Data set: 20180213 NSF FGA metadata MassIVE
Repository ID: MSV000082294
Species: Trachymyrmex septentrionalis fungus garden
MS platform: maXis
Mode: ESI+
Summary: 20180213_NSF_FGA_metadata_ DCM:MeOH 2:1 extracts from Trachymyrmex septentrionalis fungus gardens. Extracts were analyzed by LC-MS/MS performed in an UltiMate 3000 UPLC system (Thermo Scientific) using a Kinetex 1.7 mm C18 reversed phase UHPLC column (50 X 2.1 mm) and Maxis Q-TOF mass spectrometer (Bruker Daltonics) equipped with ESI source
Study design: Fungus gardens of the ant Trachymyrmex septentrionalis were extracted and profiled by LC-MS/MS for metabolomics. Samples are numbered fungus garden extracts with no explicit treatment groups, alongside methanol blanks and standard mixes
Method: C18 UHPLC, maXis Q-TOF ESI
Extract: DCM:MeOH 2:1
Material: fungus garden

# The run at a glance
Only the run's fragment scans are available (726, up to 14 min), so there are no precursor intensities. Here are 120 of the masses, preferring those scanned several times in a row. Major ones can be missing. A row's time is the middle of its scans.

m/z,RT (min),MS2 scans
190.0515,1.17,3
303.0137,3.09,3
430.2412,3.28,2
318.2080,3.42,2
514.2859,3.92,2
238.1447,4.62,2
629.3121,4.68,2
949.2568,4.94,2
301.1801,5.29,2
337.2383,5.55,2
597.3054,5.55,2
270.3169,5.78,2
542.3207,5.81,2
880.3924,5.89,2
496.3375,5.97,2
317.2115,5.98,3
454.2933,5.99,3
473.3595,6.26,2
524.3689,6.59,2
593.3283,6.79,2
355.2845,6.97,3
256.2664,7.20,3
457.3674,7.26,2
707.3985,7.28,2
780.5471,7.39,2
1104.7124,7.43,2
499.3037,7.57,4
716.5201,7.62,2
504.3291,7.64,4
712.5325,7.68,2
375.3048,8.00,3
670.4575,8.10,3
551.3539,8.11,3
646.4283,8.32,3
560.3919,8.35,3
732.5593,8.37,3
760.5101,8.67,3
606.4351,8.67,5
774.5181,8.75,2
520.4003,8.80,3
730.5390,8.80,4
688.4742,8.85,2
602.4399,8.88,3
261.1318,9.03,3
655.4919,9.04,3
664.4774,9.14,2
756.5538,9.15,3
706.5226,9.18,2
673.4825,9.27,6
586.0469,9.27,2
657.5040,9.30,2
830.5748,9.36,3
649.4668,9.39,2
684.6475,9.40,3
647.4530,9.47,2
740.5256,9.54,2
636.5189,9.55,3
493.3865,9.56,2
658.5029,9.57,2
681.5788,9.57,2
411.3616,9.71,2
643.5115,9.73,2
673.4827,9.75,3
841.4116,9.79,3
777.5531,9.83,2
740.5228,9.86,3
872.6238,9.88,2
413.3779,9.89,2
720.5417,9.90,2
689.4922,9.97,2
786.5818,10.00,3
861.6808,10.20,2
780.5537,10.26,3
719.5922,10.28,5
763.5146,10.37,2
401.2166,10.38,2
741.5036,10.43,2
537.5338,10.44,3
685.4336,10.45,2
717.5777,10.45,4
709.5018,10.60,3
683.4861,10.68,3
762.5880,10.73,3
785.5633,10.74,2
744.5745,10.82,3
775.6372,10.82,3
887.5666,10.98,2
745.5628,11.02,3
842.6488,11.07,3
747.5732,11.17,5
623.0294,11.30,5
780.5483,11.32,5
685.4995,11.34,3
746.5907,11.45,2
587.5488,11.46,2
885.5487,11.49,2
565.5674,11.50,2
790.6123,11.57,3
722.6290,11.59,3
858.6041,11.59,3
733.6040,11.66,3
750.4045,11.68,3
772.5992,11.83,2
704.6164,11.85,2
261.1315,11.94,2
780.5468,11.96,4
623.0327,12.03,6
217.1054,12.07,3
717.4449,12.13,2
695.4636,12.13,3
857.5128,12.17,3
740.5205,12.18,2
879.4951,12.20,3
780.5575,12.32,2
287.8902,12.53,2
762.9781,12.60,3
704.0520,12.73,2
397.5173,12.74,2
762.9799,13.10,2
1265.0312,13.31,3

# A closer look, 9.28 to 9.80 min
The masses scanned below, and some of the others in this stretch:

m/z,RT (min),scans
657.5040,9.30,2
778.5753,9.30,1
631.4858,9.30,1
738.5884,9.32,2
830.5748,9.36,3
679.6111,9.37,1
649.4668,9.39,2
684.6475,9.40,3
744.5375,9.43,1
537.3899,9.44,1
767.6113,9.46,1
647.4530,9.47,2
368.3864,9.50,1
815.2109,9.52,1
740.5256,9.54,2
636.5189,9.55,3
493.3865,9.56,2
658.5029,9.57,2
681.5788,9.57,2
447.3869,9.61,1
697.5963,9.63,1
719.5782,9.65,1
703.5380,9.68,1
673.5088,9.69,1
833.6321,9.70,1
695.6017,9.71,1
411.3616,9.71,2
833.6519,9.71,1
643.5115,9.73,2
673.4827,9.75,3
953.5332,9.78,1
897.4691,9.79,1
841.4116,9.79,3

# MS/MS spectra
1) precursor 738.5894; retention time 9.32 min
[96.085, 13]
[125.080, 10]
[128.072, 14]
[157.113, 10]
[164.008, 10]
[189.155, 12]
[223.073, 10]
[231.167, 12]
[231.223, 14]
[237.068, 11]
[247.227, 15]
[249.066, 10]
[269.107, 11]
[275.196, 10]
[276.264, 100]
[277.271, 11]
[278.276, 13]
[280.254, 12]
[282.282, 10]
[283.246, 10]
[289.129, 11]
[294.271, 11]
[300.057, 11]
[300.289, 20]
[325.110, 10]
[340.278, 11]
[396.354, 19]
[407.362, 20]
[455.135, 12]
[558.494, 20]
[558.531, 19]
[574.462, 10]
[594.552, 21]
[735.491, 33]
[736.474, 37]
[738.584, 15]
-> Composition C43H80NO8+; not identified further. This scan alone may not settle the call. Some main peaks are unassigned, so the spectrum may be mixed.

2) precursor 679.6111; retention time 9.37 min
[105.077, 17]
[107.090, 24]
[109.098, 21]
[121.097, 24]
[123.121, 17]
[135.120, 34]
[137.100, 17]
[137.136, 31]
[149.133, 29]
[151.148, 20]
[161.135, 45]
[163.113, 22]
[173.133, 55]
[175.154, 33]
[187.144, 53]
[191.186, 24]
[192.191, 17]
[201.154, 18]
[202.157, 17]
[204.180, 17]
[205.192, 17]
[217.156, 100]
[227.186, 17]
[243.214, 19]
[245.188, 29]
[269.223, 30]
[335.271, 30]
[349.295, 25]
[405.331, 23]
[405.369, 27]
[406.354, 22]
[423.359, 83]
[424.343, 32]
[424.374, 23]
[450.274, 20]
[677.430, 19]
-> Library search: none. No formula scored well. Small ions: 173.133 C13H17+, 151.148 C11H19+, 149.133 C11H17+.

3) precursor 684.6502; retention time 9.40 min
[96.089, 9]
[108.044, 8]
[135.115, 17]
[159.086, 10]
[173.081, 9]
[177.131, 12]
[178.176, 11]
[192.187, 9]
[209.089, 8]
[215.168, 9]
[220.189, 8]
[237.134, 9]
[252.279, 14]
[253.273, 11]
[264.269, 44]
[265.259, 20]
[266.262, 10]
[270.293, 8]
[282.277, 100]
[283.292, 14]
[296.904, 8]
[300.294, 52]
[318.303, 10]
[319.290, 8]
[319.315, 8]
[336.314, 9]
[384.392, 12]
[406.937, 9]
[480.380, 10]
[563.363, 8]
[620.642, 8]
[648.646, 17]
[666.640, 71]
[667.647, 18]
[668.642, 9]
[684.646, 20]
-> Tentatively the lipid Cer 42:0;O4 (C42H85NO5, [M+H]+).
Peak formulas, by exact mass: 684.646: C42H86NO5+ precursor; 666.640: C42H84NO4+ (H2O lost); 282.277: C18H36NO+; 264.269: C18H34N+; 220.189: C11H26NO3+; 173.081: C8H13O4+; 108.044: C6H6NO+

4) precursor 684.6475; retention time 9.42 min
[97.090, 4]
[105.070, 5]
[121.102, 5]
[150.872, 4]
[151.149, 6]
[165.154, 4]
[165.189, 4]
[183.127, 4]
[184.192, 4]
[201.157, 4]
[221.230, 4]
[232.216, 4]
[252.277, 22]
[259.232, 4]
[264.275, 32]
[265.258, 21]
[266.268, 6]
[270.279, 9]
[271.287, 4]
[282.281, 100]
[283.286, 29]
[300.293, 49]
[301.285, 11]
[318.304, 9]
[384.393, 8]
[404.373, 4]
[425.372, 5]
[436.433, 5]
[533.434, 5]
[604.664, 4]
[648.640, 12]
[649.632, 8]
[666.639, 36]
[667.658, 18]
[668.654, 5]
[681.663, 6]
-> Tentatively the lipid Cer 42:0;O4 (C42H85NO5, [M+H]+). Some main peaks are unassigned, so the spectrum may be mixed.

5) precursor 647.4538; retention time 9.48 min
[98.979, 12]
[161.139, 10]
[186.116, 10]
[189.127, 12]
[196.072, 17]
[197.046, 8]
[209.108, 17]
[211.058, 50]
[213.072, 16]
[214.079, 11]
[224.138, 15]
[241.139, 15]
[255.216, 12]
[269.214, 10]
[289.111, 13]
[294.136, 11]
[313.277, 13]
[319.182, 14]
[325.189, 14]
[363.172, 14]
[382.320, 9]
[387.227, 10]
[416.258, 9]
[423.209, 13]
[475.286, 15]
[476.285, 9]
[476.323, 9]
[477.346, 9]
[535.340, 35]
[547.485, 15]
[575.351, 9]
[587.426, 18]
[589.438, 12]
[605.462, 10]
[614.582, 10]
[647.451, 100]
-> Tentative composition C36H64NaO8+. This scan alone may not settle the call.

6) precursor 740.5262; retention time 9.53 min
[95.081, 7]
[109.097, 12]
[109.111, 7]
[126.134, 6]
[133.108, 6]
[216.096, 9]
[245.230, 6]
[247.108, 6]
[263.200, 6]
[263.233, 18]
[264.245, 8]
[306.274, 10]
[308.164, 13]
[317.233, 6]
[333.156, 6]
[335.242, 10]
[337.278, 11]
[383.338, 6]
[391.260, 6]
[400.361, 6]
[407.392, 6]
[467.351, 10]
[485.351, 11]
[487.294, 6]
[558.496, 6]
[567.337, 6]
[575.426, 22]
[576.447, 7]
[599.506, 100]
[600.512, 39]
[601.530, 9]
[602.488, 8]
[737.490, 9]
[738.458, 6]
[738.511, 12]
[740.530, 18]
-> Likely formula C41H74NO8P ([M+H]+, ion C41H75NO8P+). Likely class: Glycerophospholipids.
Peak formulas, by exact mass: 602.488: C34H69NO5P+; 599.506: C39H67O4+; 558.496: C33H69NO3P+; 317.233: C17H33O5+; 308.164: C20H22NO2+; 263.200: C17H27O2+; 247.108: C11H20O4P+

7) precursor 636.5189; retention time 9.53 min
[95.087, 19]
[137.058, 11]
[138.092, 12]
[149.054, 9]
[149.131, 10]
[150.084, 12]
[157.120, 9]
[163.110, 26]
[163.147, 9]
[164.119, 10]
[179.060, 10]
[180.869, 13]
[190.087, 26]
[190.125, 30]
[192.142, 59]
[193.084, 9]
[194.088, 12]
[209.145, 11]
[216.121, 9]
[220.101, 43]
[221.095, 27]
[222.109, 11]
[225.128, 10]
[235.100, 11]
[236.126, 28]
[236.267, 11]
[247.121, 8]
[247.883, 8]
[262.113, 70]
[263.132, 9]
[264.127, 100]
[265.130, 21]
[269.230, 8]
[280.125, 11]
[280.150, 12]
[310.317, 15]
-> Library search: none. No formula scored well. Small ions: 138.092 C8H12NO+, 95.087 C7H11+.

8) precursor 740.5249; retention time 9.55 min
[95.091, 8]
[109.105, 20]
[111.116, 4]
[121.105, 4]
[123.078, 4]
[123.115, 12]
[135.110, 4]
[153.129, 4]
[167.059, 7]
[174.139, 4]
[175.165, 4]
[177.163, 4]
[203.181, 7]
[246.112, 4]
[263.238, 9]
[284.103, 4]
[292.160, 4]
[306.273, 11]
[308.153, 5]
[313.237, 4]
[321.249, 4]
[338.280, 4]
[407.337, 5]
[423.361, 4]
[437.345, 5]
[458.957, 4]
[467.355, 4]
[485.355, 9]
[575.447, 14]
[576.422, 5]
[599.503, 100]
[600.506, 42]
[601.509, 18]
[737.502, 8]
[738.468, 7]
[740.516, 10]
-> Fragments are those of a phosphatidylethanolamine. Mass fits PE 36:4, C41H74NO8P, as [M+H]+.
Peak formulas, by exact mass: 740.516: C41H75NO8P+ precursor; 599.503: C39H67O4+; 485.355: C24H54O7P+; 313.237: C18H33O4+; 263.238: C18H31O+; 246.112: C14H16NO3+; 111.116: C8H15+

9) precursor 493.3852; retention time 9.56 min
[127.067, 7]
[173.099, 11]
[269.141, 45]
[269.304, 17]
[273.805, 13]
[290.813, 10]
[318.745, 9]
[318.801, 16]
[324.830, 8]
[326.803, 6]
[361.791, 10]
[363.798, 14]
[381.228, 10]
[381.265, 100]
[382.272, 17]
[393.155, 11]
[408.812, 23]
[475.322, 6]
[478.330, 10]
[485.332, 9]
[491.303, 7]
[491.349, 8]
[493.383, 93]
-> Tentative composition C28H54NaO5+. This scan alone may not settle the call.

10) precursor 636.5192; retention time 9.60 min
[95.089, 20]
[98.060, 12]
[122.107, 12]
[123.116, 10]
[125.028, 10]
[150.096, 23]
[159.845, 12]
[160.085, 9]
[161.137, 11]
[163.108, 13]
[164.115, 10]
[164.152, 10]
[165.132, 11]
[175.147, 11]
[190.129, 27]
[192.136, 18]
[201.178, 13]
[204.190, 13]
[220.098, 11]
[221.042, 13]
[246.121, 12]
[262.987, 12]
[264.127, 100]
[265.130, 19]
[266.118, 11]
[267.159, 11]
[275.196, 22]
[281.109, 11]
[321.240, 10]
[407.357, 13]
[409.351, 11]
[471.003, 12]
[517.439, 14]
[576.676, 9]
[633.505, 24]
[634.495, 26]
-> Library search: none. No formula scored well. Small ions: 123.116 C9H15+.

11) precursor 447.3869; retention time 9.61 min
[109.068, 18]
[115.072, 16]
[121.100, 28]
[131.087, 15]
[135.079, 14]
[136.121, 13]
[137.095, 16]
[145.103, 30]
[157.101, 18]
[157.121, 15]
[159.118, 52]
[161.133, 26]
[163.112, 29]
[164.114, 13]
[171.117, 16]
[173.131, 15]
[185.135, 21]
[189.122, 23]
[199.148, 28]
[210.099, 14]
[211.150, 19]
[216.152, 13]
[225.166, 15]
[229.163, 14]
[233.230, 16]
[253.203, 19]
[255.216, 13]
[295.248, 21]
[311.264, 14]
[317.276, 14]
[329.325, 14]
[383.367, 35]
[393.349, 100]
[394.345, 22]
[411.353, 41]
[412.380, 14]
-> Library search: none. No formula scored well. Small ions: 171.117 C13H15+, 161.133 C12H17+, 157.101 C12H13+.

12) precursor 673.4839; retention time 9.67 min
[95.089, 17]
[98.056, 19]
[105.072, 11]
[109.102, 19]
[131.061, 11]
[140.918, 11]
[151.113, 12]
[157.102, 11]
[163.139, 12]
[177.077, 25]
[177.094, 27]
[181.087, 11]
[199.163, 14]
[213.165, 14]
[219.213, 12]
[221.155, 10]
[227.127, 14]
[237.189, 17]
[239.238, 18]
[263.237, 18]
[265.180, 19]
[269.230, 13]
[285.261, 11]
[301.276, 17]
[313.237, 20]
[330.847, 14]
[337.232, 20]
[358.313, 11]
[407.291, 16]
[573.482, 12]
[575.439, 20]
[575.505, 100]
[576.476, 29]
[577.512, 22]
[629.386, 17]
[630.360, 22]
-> Tentative composition C37H70O8P+. This scan alone may not settle the call.
Peak formulas, by exact mass: 575.505: C37H67O4+ (H3PO4 lost); 575.439: C32H64O6P+ (C5H6O2 lost); 573.482: C37H65O4+; 407.291: C21H44O5P+; 313.237: C18H33O4+; 265.180: C16H25O3+; 263.237: C18H31O+; 239.238: C16H31O+; 227.127: C12H19O4+; 221.155: C14H21O2+; 213.165: C16H21+; 181.087: C10H13O3+; 177.077: C7H13O5+; 157.102: C12H13+; 151.113: C10H15O+; 109.102: C8H13+

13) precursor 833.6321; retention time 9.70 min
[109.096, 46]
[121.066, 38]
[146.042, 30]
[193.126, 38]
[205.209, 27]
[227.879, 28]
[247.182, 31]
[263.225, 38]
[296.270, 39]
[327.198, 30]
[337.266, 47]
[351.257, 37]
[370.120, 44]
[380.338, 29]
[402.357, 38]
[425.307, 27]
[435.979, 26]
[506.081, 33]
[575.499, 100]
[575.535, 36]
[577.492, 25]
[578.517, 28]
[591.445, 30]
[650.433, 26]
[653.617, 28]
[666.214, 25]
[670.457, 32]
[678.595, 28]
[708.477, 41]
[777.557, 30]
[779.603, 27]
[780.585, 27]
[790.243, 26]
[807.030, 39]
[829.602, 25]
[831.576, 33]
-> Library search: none. No formula scored well. Losses from the precursor: 3 H2O to 779.603. Small ions: 121.066 C8H9O+.

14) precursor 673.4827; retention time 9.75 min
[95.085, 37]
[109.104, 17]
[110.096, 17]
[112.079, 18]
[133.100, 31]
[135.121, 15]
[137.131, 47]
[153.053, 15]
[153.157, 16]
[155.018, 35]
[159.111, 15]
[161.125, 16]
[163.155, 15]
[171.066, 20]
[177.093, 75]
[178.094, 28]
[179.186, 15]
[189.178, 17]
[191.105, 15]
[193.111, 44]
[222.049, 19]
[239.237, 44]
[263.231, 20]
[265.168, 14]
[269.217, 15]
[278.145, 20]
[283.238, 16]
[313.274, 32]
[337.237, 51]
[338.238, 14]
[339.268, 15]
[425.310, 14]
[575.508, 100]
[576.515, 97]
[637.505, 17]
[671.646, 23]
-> Tentative composition C37H70O8P+.

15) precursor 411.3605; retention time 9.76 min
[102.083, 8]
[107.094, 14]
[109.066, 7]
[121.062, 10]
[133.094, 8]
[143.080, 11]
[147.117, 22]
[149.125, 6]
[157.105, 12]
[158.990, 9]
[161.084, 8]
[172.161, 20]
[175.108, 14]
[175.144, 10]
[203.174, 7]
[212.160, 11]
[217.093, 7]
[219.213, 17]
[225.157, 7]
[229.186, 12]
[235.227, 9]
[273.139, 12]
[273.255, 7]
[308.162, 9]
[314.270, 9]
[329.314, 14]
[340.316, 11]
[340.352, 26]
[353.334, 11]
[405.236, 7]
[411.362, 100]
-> Tentative composition C29H47O+. This scan alone may not settle the call.

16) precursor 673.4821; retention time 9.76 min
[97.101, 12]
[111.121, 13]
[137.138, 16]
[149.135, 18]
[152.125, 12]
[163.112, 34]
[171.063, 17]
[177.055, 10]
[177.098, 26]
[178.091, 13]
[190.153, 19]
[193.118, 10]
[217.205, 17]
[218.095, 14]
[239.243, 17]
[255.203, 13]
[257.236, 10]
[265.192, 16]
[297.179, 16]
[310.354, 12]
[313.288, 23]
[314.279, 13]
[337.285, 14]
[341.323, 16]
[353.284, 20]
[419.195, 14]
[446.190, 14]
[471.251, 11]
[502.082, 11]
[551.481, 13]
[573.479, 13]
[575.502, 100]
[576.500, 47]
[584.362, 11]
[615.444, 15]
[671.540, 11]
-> Tentatively the lipid PA 34:2 (C37H69O8P, [M+H]+).

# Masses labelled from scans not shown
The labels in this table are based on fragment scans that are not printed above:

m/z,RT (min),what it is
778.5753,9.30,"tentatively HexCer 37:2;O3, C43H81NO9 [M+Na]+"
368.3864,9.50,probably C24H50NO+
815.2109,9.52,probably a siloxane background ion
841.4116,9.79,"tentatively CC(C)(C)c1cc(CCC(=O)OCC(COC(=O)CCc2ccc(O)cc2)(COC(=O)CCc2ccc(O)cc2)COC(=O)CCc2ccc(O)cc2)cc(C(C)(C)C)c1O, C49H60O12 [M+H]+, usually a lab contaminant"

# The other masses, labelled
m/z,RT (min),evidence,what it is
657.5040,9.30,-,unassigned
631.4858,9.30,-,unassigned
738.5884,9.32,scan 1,probably C43H80NO8+ (the spectrum may be mixed)
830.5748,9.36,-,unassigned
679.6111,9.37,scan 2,unassigned
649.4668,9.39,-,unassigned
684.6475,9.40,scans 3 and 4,"tentatively Cer 42:0;O4, C42H85NO5 [M+H]+"
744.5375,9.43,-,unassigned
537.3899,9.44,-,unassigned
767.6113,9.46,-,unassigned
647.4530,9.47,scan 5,tentatively C36H64NaO8+
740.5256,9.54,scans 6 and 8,"PE 36:4, C41H74NO8P [M+H]+"
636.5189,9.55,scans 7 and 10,unassigned
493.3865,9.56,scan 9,tentatively C28H54NaO5+
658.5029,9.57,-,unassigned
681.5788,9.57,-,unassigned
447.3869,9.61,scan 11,unassigned
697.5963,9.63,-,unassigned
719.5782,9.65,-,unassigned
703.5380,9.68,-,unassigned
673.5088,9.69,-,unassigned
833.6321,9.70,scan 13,unassigned
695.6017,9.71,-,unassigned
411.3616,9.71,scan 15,tentatively C29H47O+
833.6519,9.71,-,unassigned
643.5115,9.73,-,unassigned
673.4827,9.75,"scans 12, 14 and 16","tentatively PA 34:2, C37H69O8P [M+H]+"
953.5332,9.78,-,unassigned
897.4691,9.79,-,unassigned